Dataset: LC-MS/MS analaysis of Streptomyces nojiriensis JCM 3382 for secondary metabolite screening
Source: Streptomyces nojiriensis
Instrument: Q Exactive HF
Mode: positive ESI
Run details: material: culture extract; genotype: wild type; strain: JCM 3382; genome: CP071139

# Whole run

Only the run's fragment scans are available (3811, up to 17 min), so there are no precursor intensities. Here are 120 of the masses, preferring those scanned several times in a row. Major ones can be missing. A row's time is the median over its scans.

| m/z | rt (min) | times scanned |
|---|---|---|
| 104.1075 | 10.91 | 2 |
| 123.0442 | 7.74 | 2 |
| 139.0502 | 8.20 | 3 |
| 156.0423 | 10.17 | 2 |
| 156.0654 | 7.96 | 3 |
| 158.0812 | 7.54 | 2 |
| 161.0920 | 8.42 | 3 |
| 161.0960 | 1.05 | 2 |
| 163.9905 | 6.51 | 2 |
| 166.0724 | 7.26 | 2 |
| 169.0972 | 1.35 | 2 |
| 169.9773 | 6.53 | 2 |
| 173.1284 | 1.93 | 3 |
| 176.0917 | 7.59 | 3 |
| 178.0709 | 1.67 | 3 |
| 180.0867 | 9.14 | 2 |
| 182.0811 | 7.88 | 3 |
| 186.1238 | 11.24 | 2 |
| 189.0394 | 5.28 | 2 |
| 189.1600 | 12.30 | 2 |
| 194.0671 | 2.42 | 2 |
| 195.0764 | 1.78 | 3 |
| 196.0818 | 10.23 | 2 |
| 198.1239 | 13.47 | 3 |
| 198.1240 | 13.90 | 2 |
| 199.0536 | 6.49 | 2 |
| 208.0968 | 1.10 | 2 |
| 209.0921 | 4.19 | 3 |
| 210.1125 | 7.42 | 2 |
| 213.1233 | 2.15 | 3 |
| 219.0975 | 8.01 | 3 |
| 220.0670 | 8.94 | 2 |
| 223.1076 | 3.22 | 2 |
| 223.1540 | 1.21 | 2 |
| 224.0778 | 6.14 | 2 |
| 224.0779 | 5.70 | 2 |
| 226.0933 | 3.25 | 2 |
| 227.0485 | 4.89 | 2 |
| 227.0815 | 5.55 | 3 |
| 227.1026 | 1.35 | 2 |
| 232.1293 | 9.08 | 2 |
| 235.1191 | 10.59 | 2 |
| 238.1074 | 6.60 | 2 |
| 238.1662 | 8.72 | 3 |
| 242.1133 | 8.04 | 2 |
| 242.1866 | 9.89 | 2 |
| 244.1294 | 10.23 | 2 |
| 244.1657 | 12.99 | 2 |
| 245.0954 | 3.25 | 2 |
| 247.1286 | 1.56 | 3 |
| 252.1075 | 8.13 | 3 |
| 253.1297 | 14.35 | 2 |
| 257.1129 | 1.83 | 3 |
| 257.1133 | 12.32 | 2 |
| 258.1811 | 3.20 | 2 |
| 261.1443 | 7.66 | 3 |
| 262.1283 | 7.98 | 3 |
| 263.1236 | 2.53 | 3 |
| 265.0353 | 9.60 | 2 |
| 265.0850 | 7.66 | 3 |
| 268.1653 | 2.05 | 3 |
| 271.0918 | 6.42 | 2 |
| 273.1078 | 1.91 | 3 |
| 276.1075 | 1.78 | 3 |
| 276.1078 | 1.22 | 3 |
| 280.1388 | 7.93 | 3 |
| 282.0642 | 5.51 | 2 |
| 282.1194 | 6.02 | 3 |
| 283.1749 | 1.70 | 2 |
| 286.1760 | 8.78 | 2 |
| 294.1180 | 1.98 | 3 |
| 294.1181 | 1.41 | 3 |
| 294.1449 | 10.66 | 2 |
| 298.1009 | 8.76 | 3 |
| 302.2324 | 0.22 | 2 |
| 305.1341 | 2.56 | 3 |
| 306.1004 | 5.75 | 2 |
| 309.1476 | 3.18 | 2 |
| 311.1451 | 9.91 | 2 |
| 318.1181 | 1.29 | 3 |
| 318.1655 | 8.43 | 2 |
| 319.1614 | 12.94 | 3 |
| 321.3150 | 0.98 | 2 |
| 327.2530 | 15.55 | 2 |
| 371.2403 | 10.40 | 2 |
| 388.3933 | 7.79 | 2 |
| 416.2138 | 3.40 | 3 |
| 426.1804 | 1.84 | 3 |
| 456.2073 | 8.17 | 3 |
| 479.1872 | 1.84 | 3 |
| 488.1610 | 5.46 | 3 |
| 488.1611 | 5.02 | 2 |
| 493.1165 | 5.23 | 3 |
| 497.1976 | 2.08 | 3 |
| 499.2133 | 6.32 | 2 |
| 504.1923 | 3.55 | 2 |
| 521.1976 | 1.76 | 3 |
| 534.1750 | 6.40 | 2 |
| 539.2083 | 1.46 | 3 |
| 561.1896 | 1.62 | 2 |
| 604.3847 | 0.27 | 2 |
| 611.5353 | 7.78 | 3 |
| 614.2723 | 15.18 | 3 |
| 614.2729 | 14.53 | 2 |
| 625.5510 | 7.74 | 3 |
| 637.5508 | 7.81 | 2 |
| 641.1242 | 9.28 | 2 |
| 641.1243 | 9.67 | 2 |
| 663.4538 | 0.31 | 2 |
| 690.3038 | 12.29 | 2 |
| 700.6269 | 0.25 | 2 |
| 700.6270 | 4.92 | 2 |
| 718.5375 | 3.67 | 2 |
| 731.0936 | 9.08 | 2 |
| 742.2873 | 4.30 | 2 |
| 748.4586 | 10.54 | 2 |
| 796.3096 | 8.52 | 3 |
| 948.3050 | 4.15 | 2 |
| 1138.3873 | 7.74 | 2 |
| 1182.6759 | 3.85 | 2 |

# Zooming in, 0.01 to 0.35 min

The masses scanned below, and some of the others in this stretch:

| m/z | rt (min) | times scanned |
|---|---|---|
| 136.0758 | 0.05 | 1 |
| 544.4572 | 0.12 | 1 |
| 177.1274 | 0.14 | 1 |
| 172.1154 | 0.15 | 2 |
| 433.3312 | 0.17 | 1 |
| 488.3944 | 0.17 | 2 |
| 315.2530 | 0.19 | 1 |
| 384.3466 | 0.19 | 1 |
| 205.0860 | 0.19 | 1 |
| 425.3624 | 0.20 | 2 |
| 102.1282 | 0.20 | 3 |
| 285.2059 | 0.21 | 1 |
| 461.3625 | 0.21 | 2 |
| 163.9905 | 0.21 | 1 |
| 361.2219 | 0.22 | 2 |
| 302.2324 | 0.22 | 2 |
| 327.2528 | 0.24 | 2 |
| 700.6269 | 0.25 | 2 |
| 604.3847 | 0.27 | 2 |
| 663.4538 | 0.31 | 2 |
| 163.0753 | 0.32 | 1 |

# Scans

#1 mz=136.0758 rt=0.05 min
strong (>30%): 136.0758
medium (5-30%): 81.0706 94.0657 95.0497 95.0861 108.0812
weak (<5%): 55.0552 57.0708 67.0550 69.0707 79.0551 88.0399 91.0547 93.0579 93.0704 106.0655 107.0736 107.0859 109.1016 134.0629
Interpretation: Ion formula C8H10NO+; adduct and structure open.
Peak assignments:
m/z 136.0758 C8H10NO+ precursor
m/z 108.0812 C7H10N+ loss of CO
m/z 106.0655 C7H8N+ loss of CH2O
m/z 95.0497 C6H7O+ loss of C2H3N
m/z 94.0657 C6H8N+ loss of C2H2O
m/z 93.0704 C7H9+ loss of HNCO
m/z 93.0579 C6H7N+•
m/z 91.0547 C7H7+ loss of CH3NO
m/z 81.0706 C6H9+ loss of C2HNO
m/z 79.0551 C6H7+ loss of C2H3NO
m/z 69.0707 C5H9+ loss of C3HNO
m/z 67.0550 C5H7+ loss of C3H3NO
m/z 55.0552 C4H7+ loss of C4H3NO

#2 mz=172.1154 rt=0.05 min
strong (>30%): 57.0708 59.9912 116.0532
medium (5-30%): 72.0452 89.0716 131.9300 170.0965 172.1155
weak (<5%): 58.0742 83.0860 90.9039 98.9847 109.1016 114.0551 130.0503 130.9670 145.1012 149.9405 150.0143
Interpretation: Ion C9H18NS+, likely [M+H]+ of C9H17NS; structure open.
Candidates for C9H17NS [M+H]+, with the chance of each:
CC(C)CCCCCN=C=S (in silico) 0.15
1-isothiocyanato-2,4,4-trimethylpentane, CC(CN=C=S)CC(C)(C)C 0.09
2-isothiocyanato-2,4,4-trimethylpentane, CC(C)(C)CC(C)(C)N=C=S 0.07
not listed 0.69
Peak assignments:
m/z 172.1155 C9H18NS+ precursor
m/z 116.0532 C5H10NS+ loss of C4H8
m/z 109.1016 C8H13+ loss of CH5NS
m/z 59.9912 CH2NS+
m/z 57.0708 C4H9+

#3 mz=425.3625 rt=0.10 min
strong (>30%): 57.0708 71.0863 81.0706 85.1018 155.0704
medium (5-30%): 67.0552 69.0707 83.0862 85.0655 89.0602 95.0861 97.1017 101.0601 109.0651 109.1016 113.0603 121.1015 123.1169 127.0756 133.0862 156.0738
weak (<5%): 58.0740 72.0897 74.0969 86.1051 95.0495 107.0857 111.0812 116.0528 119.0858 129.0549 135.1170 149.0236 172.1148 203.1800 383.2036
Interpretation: Ion C26H49O4+, likely [M+H]+ of C26H48O4; structure open.
Candidates for C26H48O4 [M+H]+, with the chance of each:
DINCH, CC(C)CCCCCCOC(=O)C1CCCCC1C(=O)OCCCCCCC(C)C 0.20
CC(C)CCCCCCCCCCCCCCCOC(=O)C1CCCCC1C(=O)O 0.10
not listed 0.70
Peak assignments:
m/z 155.0704 C8H11O3+
m/z 135.1170 C10H15+
m/z 127.0756 C7H11O2+
m/z 123.1169 C9H15+
m/z 121.1015 C9H13+
m/z 113.0603 C6H9O2+
m/z 109.1016 C8H13+
m/z 109.0651 C7H9O+
m/z 101.0601 C5H9O2+
m/z 97.1017 C7H13+
m/z 95.0861 C7H11+
m/z 85.1018 C6H13+
m/z 85.0655 C5H9O+
m/z 83.0862 C6H11+
m/z 81.0706 C6H9+
m/z 71.0863 C5H11+
m/z 69.0707 C5H9+
m/z 67.0552 C5H7+
m/z 57.0708 C4H9+

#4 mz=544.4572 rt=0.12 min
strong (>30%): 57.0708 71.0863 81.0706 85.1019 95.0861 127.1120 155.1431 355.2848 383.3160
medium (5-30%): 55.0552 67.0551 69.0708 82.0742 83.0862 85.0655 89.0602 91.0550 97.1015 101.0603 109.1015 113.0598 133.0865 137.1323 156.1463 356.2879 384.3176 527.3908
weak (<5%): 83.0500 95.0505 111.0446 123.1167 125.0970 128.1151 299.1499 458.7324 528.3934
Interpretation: Ion C31H62NO6+, likely [M+NH4]+ of C31H58O6; structure open. Likely class: Glycerolipids.
Peak assignments:
m/z 383.3160 C23H43O4+
m/z 355.2848 C21H39O4+
m/z 155.1431 C10H19O+
m/z 137.1323 C10H17+
m/z 127.1120 C8H15O+
m/z 125.0970 C8H13O+
m/z 123.1167 C9H15+
m/z 113.0598 C6H9O2+
m/z 109.1015 C8H13+
m/z 101.0603 C5H9O2+
m/z 97.1015 C7H13+
m/z 95.0861 C7H11+
m/z 91.0550 C7H7+
m/z 85.1019 C6H13+
m/z 85.0655 C5H9O+
m/z 83.0862 C6H11+
m/z 81.0706 C6H9+
m/z 71.0863 C5H11+
m/z 69.0708 C5H9+
m/z 67.0551 C5H7+
m/z 57.0708 C4H9+
m/z 55.0552 C4H7+

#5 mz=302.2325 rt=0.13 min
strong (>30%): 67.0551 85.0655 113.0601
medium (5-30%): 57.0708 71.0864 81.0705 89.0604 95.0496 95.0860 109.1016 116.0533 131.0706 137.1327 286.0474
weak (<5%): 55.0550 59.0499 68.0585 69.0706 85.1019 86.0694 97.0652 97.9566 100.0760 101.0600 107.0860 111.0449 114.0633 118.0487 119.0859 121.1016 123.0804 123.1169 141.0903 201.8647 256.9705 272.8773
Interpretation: Ion C16H32NO4+, likely [M+NH4]+ of C16H28O4; structure open.
Peak assignments:
m/z 137.1327 C10H17+
m/z 131.0706 C6H11O3+
m/z 113.0601 C6H9O2+
m/z 109.1016 C8H13+
m/z 101.0600 C5H9O2+
m/z 95.0860 C7H11+
m/z 95.0496 C6H7O+
m/z 85.0655 C5H9O+
m/z 81.0705 C6H9+
m/z 71.0864 C5H11+
m/z 67.0551 C5H7+
m/z 57.0708 C4H9+

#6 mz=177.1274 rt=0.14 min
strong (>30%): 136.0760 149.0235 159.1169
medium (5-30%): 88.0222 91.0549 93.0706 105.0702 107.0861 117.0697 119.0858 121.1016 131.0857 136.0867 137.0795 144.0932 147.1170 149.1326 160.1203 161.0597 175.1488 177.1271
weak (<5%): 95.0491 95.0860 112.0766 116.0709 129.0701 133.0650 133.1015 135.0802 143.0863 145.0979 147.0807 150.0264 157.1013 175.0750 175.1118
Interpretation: Ion formula C12H17O+; adduct and structure open.
Peak assignments:
m/z 177.1271 C12H17O+ precursor
m/z 159.1169 C12H15+ loss of H2O
m/z 149.1326 C11H17+ loss of CO
m/z 147.1170 C11H15+ loss of CH2O
m/z 147.0807 C10H11O+ loss of C2H6
m/z 144.0932 C11H12+•
m/z 143.0863 C11H11+
m/z 133.1015 C10H13+ loss of C2H4O
m/z 133.0650 C9H9O+ loss of C3H8
m/z 131.0857 C10H11+ loss of C2H6O
m/z 121.1016 C9H13+ loss of C3H4O
m/z 119.0858 C9H11+ loss of C3H6O
m/z 117.0697 C9H9+ loss of C3H8O
m/z 107.0861 C8H11+ loss of C4H6O
m/z 105.0702 C8H9+ loss of C4H8O
m/z 93.0706 C7H9+ loss of C5H8O
m/z 91.0549 C7H7+ loss of C5H10O

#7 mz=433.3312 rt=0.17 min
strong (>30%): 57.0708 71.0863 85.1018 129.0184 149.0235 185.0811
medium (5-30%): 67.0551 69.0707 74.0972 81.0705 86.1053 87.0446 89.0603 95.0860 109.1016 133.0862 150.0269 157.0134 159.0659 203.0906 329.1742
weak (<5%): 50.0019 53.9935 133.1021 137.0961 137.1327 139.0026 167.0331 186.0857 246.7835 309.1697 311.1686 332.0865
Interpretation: Ion formula C27H45O4+; adduct and structure open.
Peak assignments:
m/z 185.0811 C9H13O4+
m/z 159.0659 C7H11O4+
m/z 149.0235 C8H5O3+
m/z 137.1327 C10H17+
m/z 137.0961 C9H13O+
m/z 133.1021 C10H13+
m/z 129.0184 C5H5O4+
m/z 109.1016 C8H13+
m/z 95.0860 C7H11+
m/z 87.0446 C4H7O2+
m/z 85.1018 C6H13+
m/z 81.0705 C6H9+
m/z 71.0863 C5H11+
m/z 69.0707 C5H9+
m/z 67.0551 C5H7+
m/z 57.0708 C4H9+

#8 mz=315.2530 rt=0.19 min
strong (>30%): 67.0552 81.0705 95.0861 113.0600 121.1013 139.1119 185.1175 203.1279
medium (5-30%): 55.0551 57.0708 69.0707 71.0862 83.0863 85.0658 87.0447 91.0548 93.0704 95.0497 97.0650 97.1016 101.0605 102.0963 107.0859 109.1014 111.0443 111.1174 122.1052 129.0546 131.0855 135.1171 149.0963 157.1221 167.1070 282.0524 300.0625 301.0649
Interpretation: Ion C18H35O4+, likely [M+H]+ of C18H34O4; structure open.
Peak assignments:
m/z 203.1279 C10H19O4+
m/z 185.1175 C10H17O3+
m/z 167.1070 C10H15O2+
m/z 157.1221 C9H17O2+
m/z 149.0963 C10H13O+
m/z 139.1119 C9H15O+
m/z 135.1171 C10H15+
m/z 131.0855 C10H11+
m/z 129.0546 C6H9O3+
m/z 121.1013 C9H13+
m/z 113.0600 C6H9O2+
m/z 111.1174 C8H15+
m/z 111.0443 C6H7O2+
m/z 109.1014 C8H13+
m/z 107.0859 C8H11+
m/z 101.0605 C5H9O2+
m/z 97.1016 C7H13+
m/z 97.0650 C6H9O+
m/z 95.0861 C7H11+
m/z 95.0497 C6H7O+
m/z 93.0704 C7H9+
m/z 91.0548 C7H7+
m/z 87.0447 C4H7O2+
m/z 85.0658 C5H9O+
m/z 83.0863 C6H11+
m/z 81.0705 C6H9+
m/z 71.0862 C5H11+
m/z 69.0707 C5H9+
m/z 67.0552 C5H7+
m/z 57.0708 C4H9+
m/z 55.0551 C4H7+

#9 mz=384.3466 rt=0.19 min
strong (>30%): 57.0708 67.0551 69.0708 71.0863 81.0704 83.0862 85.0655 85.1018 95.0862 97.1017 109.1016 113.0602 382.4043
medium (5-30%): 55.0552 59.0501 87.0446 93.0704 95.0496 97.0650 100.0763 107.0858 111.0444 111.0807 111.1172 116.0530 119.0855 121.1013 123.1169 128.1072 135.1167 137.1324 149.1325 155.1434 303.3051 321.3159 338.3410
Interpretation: Ion formula probably C23H46NO3+.
Peak assignments:
m/z 321.3159 C22H41O+ loss of CH5NO2
m/z 303.3051 C22H39+
m/z 155.1434 C10H19O+
m/z 149.1325 C11H17+
m/z 137.1324 C10H17+
m/z 135.1167 C10H15+
m/z 128.1072 C7H14NO+
m/z 123.1169 C9H15+
m/z 121.1013 C9H13+
m/z 119.0855 C9H11+
m/z 113.0602 C6H9O2+
m/z 111.1172 C8H15+
m/z 111.0807 C7H11O+
m/z 111.0444 C6H7O2+
m/z 109.1016 C8H13+
m/z 107.0858 C8H11+
m/z 100.0763 C5H10NO+
m/z 97.1017 C7H13+
m/z 97.0650 C6H9O+
m/z 95.0862 C7H11+
m/z 95.0496 C6H7O+
m/z 93.0704 C7H9+
m/z 87.0446 C4H7O2+
m/z 85.1018 C6H13+
m/z 85.0655 C5H9O+
m/z 83.0862 C6H11+
m/z 81.0704 C6H9+
m/z 71.0863 C5H11+
m/z 69.0708 C5H9+
m/z 67.0551 C5H7+
m/z 59.0501 C3H7O+
m/z 57.0708 C4H9+
m/z 55.0552 C4H7+

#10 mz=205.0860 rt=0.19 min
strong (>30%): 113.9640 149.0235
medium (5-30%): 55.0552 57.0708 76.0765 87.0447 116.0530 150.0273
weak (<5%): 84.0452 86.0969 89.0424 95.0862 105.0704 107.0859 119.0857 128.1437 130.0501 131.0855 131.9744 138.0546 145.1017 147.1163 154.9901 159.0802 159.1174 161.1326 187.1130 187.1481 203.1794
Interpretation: [M+H-H2O]+ of C12H14O4; best candidate, uncertain: Monobutyl phthalate, CCCCOC(=O)c1ccccc1C(=O)O. Likely class: Benzene and substituted derivatives.
Candidates for C12H14O4 [M+H-H2O]+, with the chance of each:
Monobutyl phthalate, CCCCOC(=O)c1ccccc1C(=O)O 0.70
not listed 0.30
Peak assignments:
m/z 149.0235 C8H5O3+ loss of C4H8
m/z 131.0855 C10H11+ loss of C2H2O3
m/z 87.0447 C4H7O2+
m/z 57.0708 C4H9+
m/z 55.0552 C4H7+

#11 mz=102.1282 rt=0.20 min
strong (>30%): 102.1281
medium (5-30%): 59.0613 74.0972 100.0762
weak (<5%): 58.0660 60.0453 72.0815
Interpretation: Losses from the precursor: C2H4 to 74.0972. Fragments with one fitting formula: 72.0815 C4H10N+. No confident formula. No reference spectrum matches.

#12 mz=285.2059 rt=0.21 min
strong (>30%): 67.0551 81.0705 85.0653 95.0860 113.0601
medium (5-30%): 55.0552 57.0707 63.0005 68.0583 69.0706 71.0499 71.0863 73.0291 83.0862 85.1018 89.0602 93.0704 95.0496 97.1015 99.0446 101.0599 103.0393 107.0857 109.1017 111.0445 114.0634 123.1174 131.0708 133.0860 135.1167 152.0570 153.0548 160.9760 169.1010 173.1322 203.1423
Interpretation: Elutes with scan 5, and together they fit one molecule, C16H28O4, as [M+NH4]+ there and [M+H]+ here. The ion is then C16H29O4+.
Peak assignments:
m/z 173.1322 C13H17+
m/z 169.1010 C13H13+
m/z 153.0548 C8H9O3+
m/z 135.1167 C10H15+
m/z 131.0708 C6H11O3+
m/z 123.1174 C9H15+
m/z 113.0601 C6H9O2+
m/z 111.0445 C6H7O2+
m/z 109.1017 C8H13+
m/z 107.0857 C8H11+
m/z 103.0393 C4H7O3+
m/z 101.0599 C5H9O2+
m/z 99.0446 C5H7O2+
m/z 97.1015 C7H13+
m/z 95.0860 C7H11+
m/z 95.0496 C6H7O+
m/z 93.0704 C7H9+
m/z 85.1018 C6H13+
m/z 85.0653 C5H9O+
m/z 83.0862 C6H11+
m/z 81.0705 C6H9+
m/z 73.0291 C3H5O2+
m/z 71.0863 C5H11+
m/z 71.0499 C4H7O+
m/z 69.0706 C5H9+
m/z 67.0551 C5H7+
m/z 57.0707 C4H9+
m/z 55.0552 C4H7+

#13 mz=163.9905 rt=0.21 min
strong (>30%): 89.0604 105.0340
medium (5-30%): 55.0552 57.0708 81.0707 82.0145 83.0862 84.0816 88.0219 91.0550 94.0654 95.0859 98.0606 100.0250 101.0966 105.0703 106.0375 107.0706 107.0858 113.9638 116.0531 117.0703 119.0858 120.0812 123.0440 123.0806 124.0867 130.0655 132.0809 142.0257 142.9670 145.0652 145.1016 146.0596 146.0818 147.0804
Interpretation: No confident formula. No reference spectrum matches.

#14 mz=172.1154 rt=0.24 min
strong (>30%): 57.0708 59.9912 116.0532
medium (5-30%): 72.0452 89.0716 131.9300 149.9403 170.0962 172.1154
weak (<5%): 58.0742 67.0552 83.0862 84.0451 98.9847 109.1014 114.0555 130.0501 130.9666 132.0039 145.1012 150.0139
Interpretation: Ion C9H18NS+, likely [M+H]+ of C9H17NS; structure open.
Candidates for C9H17NS [M+H]+, with the chance of each:
CC(C)CCCCCN=C=S (in silico) 0.15
1-isothiocyanato-2,4,4-trimethylpentane, CC(CN=C=S)CC(C)(C)C 0.09
2-isothiocyanato-2,4,4-trimethylpentane, CC(C)(C)CC(C)(C)N=C=S 0.07
not listed 0.69
Peak assignments:
m/z 172.1154 C9H18NS+ precursor
m/z 116.0532 C5H10NS+ loss of C4H8
m/z 59.9912 CH2NS+
m/z 57.0708 C4H9+

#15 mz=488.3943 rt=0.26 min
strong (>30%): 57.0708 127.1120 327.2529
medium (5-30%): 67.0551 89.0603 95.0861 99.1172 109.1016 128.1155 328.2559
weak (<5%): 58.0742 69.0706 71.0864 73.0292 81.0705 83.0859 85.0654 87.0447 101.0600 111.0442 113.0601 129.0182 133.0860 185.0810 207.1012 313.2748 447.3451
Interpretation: Ion formula probably C27H54NO6+.
Peak assignments:
m/z 127.1120 C8H15O+
m/z 109.1016 C8H13+
m/z 101.0600 C5H9O2+
m/z 99.1172 C7H15+
m/z 95.0861 C7H11+
m/z 67.0551 C5H7+
m/z 57.0708 C4H9+

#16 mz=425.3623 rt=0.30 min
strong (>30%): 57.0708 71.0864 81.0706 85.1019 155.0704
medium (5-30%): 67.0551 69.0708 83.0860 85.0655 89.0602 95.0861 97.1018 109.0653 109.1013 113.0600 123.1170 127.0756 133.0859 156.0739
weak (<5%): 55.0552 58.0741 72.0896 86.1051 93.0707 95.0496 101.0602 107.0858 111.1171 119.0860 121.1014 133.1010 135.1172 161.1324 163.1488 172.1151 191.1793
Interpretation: Ion C26H49O4+, likely [M+H]+ of C26H48O4; structure open.
Candidates for C26H48O4 [M+H]+, with the chance of each:
DINCH, CC(C)CCCCCCOC(=O)C1CCCCC1C(=O)OCCCCCCC(C)C 0.20
CC(C)CCCCCCCCCCCCCCCOC(=O)C1CCCCC1C(=O)O 0.10
not listed 0.70
Peak assignments:
m/z 155.0704 C8H11O3+
m/z 127.0756 C7H11O2+
m/z 123.1170 C9H15+
m/z 121.1014 C9H13+
m/z 113.0600 C6H9O2+
m/z 109.1013 C8H13+
m/z 109.0653 C7H9O+
m/z 101.0602 C5H9O2+
m/z 97.1018 C7H13+
m/z 95.0861 C7H11+
m/z 95.0496 C6H7O+
m/z 85.1019 C6H13+
m/z 85.0655 C5H9O+
m/z 83.0860 C6H11+
m/z 81.0706 C6H9+
m/z 71.0864 C5H11+
m/z 69.0708 C5H9+
m/z 67.0551 C5H7+
m/z 57.0708 C4H9+

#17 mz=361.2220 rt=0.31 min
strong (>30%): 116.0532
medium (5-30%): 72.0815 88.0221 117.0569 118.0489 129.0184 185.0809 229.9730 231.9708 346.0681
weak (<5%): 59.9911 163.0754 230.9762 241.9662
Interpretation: Ion formula probably C18H33O7+. Much of the strong signal is not assigned to this ion.

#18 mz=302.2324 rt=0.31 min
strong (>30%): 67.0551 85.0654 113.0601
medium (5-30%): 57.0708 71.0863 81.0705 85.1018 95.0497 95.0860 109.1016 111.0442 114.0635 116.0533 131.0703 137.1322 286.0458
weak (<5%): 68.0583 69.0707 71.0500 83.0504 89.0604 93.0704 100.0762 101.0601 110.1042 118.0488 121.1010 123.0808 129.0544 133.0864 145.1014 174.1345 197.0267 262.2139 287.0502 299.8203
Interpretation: Ion C16H32NO4+, likely [M+NH4]+ of C16H28O4; structure open.
Peak assignments:
m/z 137.1322 C10H17+
m/z 131.0703 C6H11O3+
m/z 113.0601 C6H9O2+
m/z 111.0442 C6H7O2+
m/z 109.1016 C8H13+
m/z 95.0860 C7H11+
m/z 95.0497 C6H7O+
m/z 85.1018 C6H13+
m/z 85.0654 C5H9O+
m/z 81.0705 C6H9+
m/z 71.0863 C5H11+
m/z 69.0707 C5H9+
m/z 67.0551 C5H7+
m/z 57.0708 C4H9+

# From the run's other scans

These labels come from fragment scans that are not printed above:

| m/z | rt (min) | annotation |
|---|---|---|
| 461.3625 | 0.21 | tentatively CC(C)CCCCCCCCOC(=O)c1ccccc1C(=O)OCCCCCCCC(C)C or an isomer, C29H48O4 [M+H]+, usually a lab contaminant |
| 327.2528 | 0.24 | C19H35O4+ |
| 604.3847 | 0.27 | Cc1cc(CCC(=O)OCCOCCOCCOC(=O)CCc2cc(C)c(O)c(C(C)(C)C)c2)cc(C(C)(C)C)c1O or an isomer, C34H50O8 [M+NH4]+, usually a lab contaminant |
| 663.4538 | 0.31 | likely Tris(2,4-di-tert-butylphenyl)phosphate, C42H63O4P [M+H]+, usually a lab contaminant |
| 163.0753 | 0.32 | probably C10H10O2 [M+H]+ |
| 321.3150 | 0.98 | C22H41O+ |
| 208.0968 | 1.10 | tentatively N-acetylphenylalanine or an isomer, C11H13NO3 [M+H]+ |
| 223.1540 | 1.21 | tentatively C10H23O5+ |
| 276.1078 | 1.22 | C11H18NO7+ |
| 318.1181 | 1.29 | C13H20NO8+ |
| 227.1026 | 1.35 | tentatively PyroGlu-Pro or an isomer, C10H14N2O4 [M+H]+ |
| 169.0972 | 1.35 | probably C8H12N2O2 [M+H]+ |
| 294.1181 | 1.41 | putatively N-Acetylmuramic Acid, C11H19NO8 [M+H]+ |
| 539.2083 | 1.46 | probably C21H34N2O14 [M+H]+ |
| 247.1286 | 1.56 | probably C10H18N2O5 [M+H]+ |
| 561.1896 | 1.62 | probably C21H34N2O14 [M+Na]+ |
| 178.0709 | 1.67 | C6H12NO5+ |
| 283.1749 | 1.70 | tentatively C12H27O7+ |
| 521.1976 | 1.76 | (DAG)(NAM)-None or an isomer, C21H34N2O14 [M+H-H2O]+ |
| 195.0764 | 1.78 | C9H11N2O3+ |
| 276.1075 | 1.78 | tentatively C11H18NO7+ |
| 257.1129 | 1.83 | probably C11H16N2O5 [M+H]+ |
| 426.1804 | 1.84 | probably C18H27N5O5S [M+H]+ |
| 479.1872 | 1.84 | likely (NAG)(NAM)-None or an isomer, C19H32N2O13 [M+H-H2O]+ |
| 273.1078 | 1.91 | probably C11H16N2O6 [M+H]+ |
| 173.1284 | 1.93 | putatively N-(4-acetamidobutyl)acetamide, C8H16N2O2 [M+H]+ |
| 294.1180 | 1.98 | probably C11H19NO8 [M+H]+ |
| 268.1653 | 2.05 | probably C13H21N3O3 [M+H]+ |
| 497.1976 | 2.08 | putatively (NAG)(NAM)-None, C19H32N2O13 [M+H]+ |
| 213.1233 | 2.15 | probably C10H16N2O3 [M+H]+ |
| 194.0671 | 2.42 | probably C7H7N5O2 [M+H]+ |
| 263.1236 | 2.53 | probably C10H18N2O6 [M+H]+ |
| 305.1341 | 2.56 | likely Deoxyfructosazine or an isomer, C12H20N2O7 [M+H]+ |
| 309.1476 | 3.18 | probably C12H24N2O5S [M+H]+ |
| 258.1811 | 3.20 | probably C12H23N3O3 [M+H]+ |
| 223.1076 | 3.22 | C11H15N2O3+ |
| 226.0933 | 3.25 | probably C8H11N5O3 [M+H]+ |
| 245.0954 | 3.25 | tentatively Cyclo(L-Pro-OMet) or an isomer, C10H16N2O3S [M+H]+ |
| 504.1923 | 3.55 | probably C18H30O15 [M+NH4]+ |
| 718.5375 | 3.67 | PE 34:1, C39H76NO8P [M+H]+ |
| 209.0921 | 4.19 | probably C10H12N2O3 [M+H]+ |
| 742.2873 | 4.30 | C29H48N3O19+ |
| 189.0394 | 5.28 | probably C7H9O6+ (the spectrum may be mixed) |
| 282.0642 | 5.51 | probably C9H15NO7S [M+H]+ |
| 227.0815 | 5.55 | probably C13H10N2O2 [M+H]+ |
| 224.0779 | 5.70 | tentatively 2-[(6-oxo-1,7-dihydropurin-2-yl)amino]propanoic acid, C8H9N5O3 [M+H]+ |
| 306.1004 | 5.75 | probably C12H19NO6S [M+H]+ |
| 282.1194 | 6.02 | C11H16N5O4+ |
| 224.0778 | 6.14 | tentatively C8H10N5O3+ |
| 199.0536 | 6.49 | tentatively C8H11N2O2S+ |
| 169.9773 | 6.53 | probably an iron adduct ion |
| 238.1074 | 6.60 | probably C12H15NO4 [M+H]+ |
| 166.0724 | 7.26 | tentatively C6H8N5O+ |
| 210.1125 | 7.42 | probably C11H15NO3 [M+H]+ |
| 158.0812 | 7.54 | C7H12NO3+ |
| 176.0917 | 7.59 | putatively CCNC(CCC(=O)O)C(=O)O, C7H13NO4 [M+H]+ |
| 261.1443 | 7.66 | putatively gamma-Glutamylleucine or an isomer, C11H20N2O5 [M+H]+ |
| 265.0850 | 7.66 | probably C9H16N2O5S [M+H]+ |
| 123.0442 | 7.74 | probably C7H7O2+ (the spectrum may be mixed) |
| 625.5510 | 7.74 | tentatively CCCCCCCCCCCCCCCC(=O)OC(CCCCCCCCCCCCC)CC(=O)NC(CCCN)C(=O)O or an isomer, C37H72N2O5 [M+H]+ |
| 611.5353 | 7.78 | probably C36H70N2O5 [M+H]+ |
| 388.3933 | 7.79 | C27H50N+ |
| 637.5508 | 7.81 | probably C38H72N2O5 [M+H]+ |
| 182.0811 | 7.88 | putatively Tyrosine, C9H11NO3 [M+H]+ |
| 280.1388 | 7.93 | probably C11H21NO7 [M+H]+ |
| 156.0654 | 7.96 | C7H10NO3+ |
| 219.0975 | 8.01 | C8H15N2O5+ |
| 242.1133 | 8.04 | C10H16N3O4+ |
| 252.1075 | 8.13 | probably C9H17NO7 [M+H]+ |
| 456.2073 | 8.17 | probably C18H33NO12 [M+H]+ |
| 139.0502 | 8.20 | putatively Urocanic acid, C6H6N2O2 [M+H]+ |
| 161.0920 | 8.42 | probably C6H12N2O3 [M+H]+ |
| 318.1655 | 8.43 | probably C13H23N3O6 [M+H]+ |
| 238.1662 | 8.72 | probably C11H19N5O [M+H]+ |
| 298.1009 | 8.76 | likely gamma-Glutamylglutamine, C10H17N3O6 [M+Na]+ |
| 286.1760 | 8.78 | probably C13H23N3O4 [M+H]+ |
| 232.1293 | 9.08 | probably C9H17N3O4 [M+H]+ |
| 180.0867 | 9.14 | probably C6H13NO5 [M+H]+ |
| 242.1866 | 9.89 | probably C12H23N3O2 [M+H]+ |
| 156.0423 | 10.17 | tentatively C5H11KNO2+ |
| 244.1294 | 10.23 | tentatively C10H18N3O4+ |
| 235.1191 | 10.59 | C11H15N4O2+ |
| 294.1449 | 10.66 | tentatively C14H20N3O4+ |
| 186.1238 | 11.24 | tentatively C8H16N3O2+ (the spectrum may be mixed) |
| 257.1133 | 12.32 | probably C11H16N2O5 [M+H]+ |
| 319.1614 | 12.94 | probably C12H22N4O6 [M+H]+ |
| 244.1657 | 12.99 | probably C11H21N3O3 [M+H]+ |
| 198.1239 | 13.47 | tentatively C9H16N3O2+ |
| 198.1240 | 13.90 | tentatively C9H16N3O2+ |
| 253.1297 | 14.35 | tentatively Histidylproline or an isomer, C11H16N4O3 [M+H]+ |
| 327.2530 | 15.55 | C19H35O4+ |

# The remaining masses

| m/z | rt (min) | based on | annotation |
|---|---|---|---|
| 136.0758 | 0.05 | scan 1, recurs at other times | C8H10NO+ (perhaps background, or a peak's tail) |
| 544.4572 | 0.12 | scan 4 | probably C31H58O6 [M+NH4]+ |
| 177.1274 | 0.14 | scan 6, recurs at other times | C12H17O+ (perhaps background, or a peak's tail) |
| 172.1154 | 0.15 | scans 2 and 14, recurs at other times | probably C9H17NS [M+H]+ (perhaps background, or a peak's tail) |
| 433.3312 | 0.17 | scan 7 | C27H45O4+ |
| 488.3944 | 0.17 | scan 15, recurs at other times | tentatively C27H54NO6+ (perhaps background, or a peak's tail) |
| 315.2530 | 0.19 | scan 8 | probably C18H34O4 [M+H]+ |
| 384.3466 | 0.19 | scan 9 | tentatively C23H46NO3+ |
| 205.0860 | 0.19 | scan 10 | tentatively Monobutyl phthalate, C12H14O4 [M+H-H2O]+, usually a lab contaminant |
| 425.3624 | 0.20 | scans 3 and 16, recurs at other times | probably C26H48O4 [M+H]+ (perhaps background, or a peak's tail) |
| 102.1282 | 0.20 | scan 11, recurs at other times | unlabelled (perhaps background, or a peak's tail) |
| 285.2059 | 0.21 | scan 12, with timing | probably [M+H]+ of the molecule that gives 302.2324 (C16H28O4) |
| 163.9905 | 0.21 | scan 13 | unlabelled |
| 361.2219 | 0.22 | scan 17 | tentatively C18H33O7+ (the spectrum may be mixed) |
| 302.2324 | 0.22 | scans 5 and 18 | probably C16H28O4 [M+NH4]+ |
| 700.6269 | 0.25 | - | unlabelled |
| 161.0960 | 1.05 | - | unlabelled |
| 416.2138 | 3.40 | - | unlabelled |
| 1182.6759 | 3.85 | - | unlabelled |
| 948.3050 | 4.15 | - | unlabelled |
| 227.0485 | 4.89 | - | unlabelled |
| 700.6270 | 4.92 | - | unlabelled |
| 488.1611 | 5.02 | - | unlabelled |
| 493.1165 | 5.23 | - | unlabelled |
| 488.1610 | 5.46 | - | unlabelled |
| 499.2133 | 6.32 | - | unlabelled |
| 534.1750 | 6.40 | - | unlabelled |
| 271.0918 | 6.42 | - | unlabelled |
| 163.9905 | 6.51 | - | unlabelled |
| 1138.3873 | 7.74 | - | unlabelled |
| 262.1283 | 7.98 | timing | probably [M+H-H2O]+ of the molecule that gives 280.1388 (C11H21NO7) |
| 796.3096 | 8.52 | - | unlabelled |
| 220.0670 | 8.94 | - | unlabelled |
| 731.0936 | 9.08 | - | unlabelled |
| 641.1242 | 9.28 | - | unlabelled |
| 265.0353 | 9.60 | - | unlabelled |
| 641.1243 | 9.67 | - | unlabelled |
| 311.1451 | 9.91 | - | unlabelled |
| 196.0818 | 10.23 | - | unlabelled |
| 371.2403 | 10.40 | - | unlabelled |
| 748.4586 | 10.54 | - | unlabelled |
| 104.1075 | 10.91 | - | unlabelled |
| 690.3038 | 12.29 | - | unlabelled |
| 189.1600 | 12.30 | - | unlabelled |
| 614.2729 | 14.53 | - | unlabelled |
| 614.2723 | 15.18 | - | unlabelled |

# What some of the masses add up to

- At 0.22 min, 2 masses probably come from one molecule, C16H28O4: 302.2324 [M+NH4]+ and 285.2059 [M+H]+.
- At 7.93 min, 2 masses probably come from one molecule, C11H21NO7: 280.1388 [M+H]+ and 262.1283 [M+H-H2O]+.